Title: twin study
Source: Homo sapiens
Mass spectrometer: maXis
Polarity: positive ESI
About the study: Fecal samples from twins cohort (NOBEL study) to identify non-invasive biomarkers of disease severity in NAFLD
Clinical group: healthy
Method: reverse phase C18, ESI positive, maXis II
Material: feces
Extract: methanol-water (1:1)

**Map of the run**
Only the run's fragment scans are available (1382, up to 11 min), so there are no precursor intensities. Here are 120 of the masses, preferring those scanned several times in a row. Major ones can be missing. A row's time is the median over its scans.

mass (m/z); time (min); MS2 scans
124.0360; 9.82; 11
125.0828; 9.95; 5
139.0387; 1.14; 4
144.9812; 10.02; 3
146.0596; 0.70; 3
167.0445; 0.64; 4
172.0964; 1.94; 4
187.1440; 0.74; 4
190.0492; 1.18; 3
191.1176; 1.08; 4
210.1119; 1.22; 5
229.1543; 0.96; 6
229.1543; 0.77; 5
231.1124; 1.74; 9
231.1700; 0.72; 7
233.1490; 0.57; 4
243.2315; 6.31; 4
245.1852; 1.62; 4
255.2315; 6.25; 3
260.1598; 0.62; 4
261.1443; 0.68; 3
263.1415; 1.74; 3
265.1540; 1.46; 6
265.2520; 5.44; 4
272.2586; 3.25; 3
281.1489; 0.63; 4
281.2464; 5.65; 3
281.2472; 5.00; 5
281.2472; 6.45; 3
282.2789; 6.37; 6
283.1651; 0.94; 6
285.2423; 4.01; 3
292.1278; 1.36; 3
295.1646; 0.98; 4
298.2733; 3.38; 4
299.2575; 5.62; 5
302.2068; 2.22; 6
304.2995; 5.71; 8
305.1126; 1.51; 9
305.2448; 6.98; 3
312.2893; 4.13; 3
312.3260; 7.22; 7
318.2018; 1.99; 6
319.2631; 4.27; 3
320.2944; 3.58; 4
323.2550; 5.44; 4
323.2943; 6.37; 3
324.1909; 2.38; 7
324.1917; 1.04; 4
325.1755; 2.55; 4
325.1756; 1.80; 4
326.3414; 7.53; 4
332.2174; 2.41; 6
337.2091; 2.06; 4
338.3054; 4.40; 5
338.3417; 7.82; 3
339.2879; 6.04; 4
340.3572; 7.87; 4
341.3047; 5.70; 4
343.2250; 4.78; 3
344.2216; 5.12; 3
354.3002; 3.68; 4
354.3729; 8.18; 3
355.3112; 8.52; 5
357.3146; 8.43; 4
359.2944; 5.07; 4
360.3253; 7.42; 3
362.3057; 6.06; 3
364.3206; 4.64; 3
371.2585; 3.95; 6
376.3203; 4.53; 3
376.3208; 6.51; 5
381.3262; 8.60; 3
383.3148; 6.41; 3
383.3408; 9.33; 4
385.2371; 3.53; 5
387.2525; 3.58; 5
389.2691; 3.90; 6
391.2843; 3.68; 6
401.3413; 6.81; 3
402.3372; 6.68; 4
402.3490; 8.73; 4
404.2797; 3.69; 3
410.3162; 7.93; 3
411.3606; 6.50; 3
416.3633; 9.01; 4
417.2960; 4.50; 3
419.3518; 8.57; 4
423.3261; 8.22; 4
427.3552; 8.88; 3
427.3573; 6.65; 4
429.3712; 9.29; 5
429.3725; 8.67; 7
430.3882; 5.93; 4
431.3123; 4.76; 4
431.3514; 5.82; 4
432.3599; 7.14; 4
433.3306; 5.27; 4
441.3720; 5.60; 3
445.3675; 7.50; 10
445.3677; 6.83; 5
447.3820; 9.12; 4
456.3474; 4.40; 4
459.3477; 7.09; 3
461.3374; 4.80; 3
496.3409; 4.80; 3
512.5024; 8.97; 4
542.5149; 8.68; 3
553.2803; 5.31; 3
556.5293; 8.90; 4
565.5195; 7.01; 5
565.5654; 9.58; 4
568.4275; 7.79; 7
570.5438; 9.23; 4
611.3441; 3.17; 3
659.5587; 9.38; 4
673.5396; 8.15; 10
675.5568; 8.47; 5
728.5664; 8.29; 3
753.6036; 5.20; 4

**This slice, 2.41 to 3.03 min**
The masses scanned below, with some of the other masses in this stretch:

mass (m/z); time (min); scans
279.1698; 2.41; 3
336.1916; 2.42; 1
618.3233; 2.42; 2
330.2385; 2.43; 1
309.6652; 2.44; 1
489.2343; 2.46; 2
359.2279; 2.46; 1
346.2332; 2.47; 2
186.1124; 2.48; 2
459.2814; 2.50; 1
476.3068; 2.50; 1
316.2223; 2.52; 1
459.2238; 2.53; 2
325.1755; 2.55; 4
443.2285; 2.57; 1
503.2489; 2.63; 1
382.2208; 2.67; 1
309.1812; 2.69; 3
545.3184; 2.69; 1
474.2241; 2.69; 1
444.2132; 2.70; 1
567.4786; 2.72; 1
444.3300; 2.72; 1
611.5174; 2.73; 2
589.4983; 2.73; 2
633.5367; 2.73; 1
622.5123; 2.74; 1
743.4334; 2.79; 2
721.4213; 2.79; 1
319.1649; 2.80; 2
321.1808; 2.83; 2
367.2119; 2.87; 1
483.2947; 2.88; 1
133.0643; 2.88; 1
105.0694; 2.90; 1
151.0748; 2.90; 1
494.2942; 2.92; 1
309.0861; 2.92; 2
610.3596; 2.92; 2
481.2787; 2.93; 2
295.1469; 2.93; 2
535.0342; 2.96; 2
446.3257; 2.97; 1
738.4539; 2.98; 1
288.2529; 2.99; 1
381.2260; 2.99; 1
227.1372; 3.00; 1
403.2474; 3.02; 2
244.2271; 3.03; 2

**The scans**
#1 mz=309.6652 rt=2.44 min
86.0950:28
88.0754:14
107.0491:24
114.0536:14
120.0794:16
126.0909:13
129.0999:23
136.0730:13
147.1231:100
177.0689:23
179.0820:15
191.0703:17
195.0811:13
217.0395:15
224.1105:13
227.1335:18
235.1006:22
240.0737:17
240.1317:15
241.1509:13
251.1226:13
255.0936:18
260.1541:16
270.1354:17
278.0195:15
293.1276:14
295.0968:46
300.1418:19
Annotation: Low-mass fragments fit 88.0754 C4H10NO+. No formula scored well. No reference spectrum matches.

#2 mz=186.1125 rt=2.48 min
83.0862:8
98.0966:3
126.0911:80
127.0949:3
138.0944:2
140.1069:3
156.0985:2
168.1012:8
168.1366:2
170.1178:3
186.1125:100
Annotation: Ion C9H16NO3+, likely [M+H]+ of C9H15NO3; structure open. Estimated probability 0.92.
Peak formulas, by exact mass: 83.0862 C6H11+; 98.0966 C6H12N+; 126.0911 C7H12NO+; 140.1069 C8H14NO+; 168.1012 C9H14NO2+; 186.1125 precursor

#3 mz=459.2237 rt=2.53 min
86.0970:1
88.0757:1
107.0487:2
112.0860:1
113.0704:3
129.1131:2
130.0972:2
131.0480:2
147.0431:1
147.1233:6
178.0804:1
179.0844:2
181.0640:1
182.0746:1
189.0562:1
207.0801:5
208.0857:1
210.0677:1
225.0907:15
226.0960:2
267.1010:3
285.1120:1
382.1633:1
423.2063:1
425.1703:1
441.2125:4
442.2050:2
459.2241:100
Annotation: Ion C23H31N4O6+, likely [M+H]+ of C23H30N4O6; structure open. Estimated probability 0.84.
Peak formulas, by exact mass: 86.0970 C5H12N+; 88.0757 C4H10NO+; 107.0487 C7H7O+; 112.0860 C5H10N3+; 113.0704 C5H9N2O+; 129.1131 C5H13N4+; 130.0972 C5H12N3O+; 131.0480 C9H7O+; 147.0431 C9H7O2+; 147.1233 C5H15N4O+; 179.0844 C14H11+; 181.0640 C13H9O+; 207.0801 C15H11O+; 225.0907 C15H13O2+; 267.1010 C17H15O3+; 285.1120 C17H17O4+; 382.1633 C22H24NO5+; 441.2125 C23H29N4O5+; 459.2241 precursor

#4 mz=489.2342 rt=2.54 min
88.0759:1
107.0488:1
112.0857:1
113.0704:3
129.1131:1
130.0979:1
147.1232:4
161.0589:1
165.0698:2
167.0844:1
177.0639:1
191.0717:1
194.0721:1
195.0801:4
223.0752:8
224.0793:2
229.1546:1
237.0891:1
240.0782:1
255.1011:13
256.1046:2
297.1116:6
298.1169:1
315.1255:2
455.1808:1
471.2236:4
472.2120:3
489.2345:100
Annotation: Mass differences fit H2O to 471.2236. Low-mass fragments fit 147.1232 C5H15N4O+, 113.0704 C5H9N2O+, 88.0759 C4H10NO+. Candidate ion formulas, none certain: C24H33N4O7+, score 0.12. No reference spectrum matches.

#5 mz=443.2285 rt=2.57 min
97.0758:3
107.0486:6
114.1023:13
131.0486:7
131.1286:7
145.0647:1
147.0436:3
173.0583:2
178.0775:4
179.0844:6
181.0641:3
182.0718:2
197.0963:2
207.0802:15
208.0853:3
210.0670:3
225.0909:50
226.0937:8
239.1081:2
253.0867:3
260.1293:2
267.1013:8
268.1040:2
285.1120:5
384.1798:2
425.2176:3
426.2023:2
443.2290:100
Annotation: Ion C23H31N4O5+, likely [M+H]+ of C23H30N4O5; structure open. This scan alone may not settle the call. Estimated probability 0.80.
Peak formulas, by exact mass: 97.0758 C5H9N2+; 107.0486 C7H7O+; 114.1023 C5H12N3+; 131.0486 C9H7O+; 131.1286 C5H15N4+; 147.0436 C9H7O2+; 179.0844 C14H11+; 181.0641 C13H9O+; 182.0718 C11H8N3+; 207.0802 C15H11O+; 225.0909 C15H13O2+; 253.0867 C16H13O3+; 260.1293 C15H18NO3+; 267.1013 C17H15O3+; 285.1120 C17H17O4+; 384.1798 C22H26NO5+; 425.2176 C23H29N4O4+; 426.2023 C23H28N3O5+; 443.2290 precursor

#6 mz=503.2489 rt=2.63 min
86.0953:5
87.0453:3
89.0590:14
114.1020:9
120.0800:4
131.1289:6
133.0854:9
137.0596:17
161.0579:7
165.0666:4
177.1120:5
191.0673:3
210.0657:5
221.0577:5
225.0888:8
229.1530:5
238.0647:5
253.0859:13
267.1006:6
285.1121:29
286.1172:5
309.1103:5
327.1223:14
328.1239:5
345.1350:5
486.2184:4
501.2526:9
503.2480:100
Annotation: Low-mass fragments fit 131.1289 C5H15N4+, 120.0800 C8H10N+, 89.0590 C4H9O2+, 86.0953 C5H12N+. Commonly read as 89.0590 (polyethylene glycol unit), 86.0953 (leucine or isoleucine immonium), though other structures fit. Candidate ion formulas, none certain: C25H35N4O7+, score 0.19. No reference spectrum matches.

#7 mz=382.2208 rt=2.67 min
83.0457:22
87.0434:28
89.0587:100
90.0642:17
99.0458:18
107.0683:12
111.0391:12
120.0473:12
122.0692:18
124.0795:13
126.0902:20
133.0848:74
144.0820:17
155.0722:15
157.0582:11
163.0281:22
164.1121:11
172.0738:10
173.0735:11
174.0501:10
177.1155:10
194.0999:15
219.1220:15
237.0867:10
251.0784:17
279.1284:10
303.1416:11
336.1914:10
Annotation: Ion formula C20H32NO6+; adduct and structure open. Estimated probability 0.92.
Peak formulas, by exact mass: 87.0434 C4H7O2+; 89.0587 C4H9O2+; 126.0902 C7H12NO+; 133.0848 C6H13O3+; 155.0722 C11H9N+•; 219.1220 C10H19O5+; 251.0784 C12H13NO5+•

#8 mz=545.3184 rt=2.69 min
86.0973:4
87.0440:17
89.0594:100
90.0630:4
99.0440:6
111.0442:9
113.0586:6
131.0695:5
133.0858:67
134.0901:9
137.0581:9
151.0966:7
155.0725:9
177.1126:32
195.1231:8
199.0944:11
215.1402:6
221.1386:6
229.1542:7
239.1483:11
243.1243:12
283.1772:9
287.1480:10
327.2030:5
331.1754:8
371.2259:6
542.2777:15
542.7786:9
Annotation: Best ion formula, uncertain: C24H49O13+. This scan alone may not settle the call. Estimated probability 0.90.
Peak formulas, by exact mass: 87.0440 C4H7O2+; 89.0594 C4H9O2+; 99.0440 C5H7O2+; 111.0442 C6H7O2+; 113.0586 C6H9O2+; 131.0695 C6H11O3+; 133.0858 C6H13O3+; 151.0966 C6H15O4+; 177.1126 C8H17O4+; 195.1231 C8H19O5+; 221.1386 C10H21O5+; 239.1483 C10H23O6+; 287.1480 C14H23O6+; 327.2030 C14H31O8+; 371.2259 C16H35O9+
Candidates for C24H48O13 [M+H]+, with the chance of each: O=CCOCCOCCOCCOCCOCCOCCOCCOCCOCCOCCOCCO, p=16%; other, p=84%

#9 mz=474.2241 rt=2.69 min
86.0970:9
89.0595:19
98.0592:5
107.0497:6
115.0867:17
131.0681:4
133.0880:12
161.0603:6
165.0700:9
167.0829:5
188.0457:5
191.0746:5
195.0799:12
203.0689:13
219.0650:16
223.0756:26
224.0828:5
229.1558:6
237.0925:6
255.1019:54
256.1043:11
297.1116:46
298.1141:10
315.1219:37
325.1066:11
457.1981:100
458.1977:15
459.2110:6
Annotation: Best ion formula, uncertain: C24H32N3O7+. Estimated probability 0.81.
Peak formulas, by exact mass: 86.0970 C5H12N+; 98.0592 C5H8NO+; 107.0497 C7H7O+; 115.0867 C5H11N2O+; 161.0603 C10H9O2+; 165.0700 C13H9+; 188.0457 C9H6N3O2+; 195.0799 C14H11O+; 203.0689 C12H11O3+; 219.0650 C12H11O4+; 223.0756 C15H11O2+; 229.1558 C11H21N2O3+; 255.1019 C16H15O3+; 297.1116 C18H17O4+; 315.1219 C18H19O5+; 325.1066 C19H17O5+; 457.1981 C24H29N2O7+

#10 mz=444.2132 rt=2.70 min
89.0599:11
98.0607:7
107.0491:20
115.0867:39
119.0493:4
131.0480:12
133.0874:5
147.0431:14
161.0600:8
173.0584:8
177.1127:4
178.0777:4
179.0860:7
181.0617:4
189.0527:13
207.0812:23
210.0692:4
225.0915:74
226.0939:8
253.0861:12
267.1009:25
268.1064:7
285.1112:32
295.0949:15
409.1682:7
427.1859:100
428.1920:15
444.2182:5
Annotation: Best ion formula, uncertain: C23H30N3O6+. Estimated probability 0.84.
Peak formulas, by exact mass: 98.0607 C5H8NO+; 107.0491 C7H7O+; 115.0867 C5H11N2O+; 119.0493 C8H7O+; 131.0480 C9H7O+; 147.0431 C9H7O2+; 161.0600 C10H9O2+; 173.0584 C11H9O2+; 179.0860 C14H11+; 189.0527 C9H7N3O2+•; 207.0812 C15H11O+; 225.0915 C15H13O2+; 253.0861 C16H13O3+; 267.1009 C17H15O3+; 285.1112 C17H17O4+; 295.0949 C18H15O4+; 427.1859 C23H27N2O6+

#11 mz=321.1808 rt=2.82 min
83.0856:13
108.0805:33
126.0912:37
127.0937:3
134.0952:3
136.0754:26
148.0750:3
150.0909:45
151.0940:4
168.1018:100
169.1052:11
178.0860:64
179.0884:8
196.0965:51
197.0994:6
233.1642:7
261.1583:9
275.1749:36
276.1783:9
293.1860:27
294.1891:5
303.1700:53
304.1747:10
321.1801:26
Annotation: Ion C17H25N2O4+, likely [M+H]+ of C17H24N2O4; structure open. Estimated probability 0.92.
Peak formulas, by exact mass: 83.0856 C6H11+; 108.0805 C7H10N+; 126.0912 C7H12NO+; 136.0754 C8H10NO+; 150.0909 C9H12NO+; 168.1018 C9H14NO2+; 178.0860 C10H12NO2+; 196.0965 C10H14NO3+; 233.1642 C14H21N2O+; 261.1583 C15H21N2O2+; 275.1749 C16H23N2O2+; 293.1860 C16H25N2O3+; 303.1700 C17H23N2O3+; 321.1801 precursor

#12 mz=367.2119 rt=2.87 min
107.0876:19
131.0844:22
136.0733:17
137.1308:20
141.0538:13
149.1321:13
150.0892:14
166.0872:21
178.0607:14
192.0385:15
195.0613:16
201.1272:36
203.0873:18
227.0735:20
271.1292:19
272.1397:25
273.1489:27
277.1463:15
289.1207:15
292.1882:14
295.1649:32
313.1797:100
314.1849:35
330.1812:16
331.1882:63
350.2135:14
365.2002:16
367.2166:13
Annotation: Best ion formula, uncertain: C20H31O6+. Estimated probability 0.57.
Peak formulas, by exact mass: 131.0844 C10H11+; 141.0538 C7H9O3+; 149.1321 C11H17+; 201.1272 C14H17O+; 272.1397 C17H20O3+•; 273.1489 C17H21O3+; 313.1797 C20H25O3+; 330.1812 C20H26O4+•; 331.1882 C20H27O4+

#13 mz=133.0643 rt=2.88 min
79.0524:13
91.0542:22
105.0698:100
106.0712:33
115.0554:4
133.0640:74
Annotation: Ion formula C9H9O+; adduct and structure open. Estimated probability 1.00.
Peak formulas, by exact mass: 91.0542 C7H7+; 105.0698 C8H9+; 133.0640 precursor

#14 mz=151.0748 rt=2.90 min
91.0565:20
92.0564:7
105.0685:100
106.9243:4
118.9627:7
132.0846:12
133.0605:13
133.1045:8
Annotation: Ion formula C9H11O2+; adduct and structure open. This ion alone may not settle the call.

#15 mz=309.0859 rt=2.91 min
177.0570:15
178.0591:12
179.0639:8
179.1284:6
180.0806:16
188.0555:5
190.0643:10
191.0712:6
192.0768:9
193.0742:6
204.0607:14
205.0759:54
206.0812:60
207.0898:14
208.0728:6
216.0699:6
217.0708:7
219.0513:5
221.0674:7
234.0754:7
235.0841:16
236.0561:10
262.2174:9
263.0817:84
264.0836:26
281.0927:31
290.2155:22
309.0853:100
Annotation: Ion C17H13N2O4+, likely [M+H]+ of C17H12N2O4; structure open. Estimated probability 0.94.
Peak formulas, by exact mass: 177.0570 C13H7N+•; 180.0806 C13H10N+; 190.0643 C14H8N+; 205.0759 C14H9N2+; 207.0898 C14H11N2+; 236.0561 C14H8N2O2+•; 263.0817 C16H11N2O2+; 281.0927 C16H13N2O3+; 309.0853 precursor
Candidates for C17H12N2O4 [M+H]+, with the chance of each: Flazin, O=C(O)c1cc2c([nH]c3ccccc32)c(-c2ccc(CO)o2)n1, p=52%; O=C1c2ncccc2-c2[nH]c(=O)c3cc(CO)c(CO)cc3c21, p=3%; other, p=45%

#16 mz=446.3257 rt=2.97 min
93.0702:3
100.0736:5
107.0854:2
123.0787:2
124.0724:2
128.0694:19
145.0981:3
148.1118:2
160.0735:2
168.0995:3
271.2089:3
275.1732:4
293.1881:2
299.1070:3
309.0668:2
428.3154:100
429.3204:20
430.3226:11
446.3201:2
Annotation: Ion formula C27H44NO4+; adduct and structure open. Estimated probability 1.00.
Peak formulas, by exact mass: 128.0694 C6H10NO2+; 428.3154 C27H42NO3+

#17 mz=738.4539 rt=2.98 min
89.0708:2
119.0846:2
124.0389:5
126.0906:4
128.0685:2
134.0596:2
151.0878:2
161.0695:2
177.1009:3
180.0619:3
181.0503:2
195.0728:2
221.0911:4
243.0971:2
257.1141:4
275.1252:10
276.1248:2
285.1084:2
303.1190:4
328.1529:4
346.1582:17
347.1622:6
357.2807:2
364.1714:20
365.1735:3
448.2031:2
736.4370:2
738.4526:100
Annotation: Low-mass fragments fit 89.0708 C3H9N2O+. No formula scored well. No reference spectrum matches.

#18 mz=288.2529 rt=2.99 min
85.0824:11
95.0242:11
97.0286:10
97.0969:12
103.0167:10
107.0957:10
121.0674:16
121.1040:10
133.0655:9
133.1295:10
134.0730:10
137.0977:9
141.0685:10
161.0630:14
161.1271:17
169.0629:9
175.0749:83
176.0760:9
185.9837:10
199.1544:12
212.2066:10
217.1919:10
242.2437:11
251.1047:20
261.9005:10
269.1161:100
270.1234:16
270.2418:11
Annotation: Best ion formula, uncertain: C16H34NO3+. Some main peaks are unassigned, so the spectrum may be mixed.

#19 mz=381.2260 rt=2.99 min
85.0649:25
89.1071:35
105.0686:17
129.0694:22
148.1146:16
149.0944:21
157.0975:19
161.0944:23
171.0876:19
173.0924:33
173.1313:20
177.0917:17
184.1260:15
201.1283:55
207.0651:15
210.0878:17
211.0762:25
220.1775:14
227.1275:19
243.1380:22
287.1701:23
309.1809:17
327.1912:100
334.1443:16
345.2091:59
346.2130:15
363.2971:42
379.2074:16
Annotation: Best ion formula, uncertain: C21H33O6+.

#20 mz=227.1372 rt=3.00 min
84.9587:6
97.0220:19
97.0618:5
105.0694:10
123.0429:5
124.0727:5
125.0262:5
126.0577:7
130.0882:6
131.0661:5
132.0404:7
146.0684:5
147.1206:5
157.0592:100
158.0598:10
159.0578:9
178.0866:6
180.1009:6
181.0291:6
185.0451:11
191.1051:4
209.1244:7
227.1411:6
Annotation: Ion formula C11H19N2O3+; adduct and structure open. This scan alone may not settle the call.

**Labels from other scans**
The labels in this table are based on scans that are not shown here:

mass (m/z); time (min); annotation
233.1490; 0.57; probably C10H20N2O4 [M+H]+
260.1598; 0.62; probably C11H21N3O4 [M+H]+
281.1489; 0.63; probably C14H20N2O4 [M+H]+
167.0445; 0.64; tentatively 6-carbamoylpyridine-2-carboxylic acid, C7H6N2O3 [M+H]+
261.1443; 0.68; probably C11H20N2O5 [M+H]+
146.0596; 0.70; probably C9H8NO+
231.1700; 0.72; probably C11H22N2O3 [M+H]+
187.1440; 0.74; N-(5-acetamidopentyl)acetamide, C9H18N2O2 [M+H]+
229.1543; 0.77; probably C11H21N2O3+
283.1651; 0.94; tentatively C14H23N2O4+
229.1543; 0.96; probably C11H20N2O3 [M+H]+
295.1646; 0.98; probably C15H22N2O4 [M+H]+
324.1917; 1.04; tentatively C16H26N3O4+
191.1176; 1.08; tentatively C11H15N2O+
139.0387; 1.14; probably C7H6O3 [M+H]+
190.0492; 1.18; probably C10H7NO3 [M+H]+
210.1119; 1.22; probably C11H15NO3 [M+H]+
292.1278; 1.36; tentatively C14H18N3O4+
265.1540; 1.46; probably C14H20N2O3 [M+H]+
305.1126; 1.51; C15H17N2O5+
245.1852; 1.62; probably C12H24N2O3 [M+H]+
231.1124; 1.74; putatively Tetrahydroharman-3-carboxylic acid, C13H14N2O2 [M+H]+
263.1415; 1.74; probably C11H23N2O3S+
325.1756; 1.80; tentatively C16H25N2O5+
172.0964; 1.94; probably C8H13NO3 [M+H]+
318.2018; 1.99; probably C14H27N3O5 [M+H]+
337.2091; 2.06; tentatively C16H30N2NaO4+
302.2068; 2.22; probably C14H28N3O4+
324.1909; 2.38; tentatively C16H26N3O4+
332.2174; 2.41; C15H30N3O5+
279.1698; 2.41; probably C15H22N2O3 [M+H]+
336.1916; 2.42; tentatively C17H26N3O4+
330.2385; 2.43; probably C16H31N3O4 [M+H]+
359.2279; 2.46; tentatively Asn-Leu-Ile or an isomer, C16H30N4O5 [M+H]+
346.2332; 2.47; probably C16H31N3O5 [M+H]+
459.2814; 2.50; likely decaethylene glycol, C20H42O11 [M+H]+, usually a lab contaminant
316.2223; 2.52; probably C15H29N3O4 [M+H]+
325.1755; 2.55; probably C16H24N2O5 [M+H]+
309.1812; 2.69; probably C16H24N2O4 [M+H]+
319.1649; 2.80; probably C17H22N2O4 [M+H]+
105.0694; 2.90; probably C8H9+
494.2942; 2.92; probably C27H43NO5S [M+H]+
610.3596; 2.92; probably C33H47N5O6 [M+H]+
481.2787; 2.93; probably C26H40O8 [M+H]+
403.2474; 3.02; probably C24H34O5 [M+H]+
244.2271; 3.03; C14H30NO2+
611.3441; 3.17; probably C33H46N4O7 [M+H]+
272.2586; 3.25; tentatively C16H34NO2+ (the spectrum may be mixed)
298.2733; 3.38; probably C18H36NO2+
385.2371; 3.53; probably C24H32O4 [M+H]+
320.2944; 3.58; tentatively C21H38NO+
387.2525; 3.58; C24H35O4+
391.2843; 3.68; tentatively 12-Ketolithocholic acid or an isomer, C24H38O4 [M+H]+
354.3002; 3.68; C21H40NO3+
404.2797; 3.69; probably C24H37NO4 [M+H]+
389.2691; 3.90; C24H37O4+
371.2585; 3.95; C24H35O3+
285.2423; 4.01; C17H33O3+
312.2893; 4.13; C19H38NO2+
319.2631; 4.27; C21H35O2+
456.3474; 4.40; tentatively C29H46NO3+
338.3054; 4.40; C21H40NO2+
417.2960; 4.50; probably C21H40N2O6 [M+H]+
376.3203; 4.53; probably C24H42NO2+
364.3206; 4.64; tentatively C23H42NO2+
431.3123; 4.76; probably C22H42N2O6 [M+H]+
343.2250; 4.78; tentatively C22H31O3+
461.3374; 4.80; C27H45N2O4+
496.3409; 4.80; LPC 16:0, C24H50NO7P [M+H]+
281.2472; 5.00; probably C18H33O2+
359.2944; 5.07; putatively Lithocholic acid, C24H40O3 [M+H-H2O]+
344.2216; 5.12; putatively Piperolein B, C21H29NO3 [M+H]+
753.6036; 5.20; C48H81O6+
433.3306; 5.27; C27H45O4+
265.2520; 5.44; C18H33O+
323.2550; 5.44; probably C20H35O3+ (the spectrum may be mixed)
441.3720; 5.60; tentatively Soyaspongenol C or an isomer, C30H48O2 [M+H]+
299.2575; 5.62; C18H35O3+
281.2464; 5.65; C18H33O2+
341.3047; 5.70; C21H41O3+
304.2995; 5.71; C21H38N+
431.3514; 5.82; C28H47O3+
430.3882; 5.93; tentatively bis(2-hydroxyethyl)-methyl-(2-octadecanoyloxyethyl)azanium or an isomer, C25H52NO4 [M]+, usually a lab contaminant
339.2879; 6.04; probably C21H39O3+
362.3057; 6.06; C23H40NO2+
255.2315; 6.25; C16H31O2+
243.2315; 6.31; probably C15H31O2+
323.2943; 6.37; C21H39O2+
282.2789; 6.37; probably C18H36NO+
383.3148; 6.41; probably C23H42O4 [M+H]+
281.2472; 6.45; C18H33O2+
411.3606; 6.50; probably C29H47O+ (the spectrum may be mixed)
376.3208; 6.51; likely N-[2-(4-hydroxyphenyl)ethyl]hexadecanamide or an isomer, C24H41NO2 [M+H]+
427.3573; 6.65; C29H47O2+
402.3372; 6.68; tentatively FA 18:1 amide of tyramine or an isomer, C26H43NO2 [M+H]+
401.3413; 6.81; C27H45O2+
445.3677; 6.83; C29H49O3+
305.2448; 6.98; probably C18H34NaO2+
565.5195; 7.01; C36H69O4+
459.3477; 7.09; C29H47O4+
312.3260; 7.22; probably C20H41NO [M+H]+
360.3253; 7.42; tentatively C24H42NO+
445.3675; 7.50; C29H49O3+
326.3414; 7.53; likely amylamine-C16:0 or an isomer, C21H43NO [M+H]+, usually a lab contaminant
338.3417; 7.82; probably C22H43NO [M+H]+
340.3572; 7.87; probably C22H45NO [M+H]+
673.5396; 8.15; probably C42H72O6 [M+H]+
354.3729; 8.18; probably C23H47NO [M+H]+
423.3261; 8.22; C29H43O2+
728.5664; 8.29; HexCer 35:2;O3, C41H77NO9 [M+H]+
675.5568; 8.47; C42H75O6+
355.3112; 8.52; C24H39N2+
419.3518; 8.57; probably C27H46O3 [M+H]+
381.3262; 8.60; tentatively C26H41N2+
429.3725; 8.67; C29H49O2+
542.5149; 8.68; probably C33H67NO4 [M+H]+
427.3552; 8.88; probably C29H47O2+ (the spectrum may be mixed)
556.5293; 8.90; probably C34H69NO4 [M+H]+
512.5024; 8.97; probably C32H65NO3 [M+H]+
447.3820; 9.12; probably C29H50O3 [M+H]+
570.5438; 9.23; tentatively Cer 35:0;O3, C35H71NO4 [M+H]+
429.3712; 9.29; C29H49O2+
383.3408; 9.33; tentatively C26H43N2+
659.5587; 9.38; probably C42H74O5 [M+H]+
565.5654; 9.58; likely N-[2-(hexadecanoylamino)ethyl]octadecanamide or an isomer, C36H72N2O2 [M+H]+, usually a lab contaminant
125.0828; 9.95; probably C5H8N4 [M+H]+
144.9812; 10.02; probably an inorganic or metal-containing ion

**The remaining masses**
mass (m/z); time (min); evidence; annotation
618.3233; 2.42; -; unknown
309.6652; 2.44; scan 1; unknown
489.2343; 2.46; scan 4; unknown
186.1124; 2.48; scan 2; probably C9H15NO3 [M+H]+
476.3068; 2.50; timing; probably [M+NH4]+ of the molecule that gives 459.2814 (likely decaethylene glycol), usually a lab contaminant
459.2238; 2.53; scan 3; probably C23H30N4O6 [M+H]+
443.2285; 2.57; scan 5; probably C23H30N4O5 [M+H]+
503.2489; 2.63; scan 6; unknown
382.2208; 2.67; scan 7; C20H32NO6+
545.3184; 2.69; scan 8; tentatively C24H49O13+, in a PEG-type series, so probably a contaminant
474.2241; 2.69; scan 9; tentatively C24H32N3O7+
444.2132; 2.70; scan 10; tentatively C23H30N3O6+
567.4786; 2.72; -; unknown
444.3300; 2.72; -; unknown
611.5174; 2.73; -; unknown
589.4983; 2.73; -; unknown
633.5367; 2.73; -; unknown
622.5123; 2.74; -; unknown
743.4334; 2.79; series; probably an ethoxylated polymer, in a series 44.026 Da apart in neutral mass
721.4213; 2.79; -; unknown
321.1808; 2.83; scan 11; probably C17H24N2O4 [M+H]+
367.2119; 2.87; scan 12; tentatively C20H31O6+
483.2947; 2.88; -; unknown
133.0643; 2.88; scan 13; C9H9O+
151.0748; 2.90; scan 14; probably C9H11O2+
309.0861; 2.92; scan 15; probably C17H12N2O4 [M+H]+
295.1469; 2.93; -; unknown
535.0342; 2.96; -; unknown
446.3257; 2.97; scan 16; C27H44NO4+
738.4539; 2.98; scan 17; unknown
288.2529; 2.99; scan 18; tentatively C16H34NO3+ (the spectrum may be mixed)
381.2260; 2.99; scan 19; tentatively C21H33O6+
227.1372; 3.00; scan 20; probably C11H19N2O3+
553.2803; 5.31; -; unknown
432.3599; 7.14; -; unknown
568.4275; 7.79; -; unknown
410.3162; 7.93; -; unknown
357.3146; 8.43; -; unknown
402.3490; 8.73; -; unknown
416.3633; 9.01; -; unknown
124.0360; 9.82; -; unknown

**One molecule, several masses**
- At 2.50 min, 2 masses probably come from one molecule, likely decaethylene glycol (C20H42O11), usually a lab contaminant: 459.2814 [M+H]+ and 476.3068 [M+NH4]+.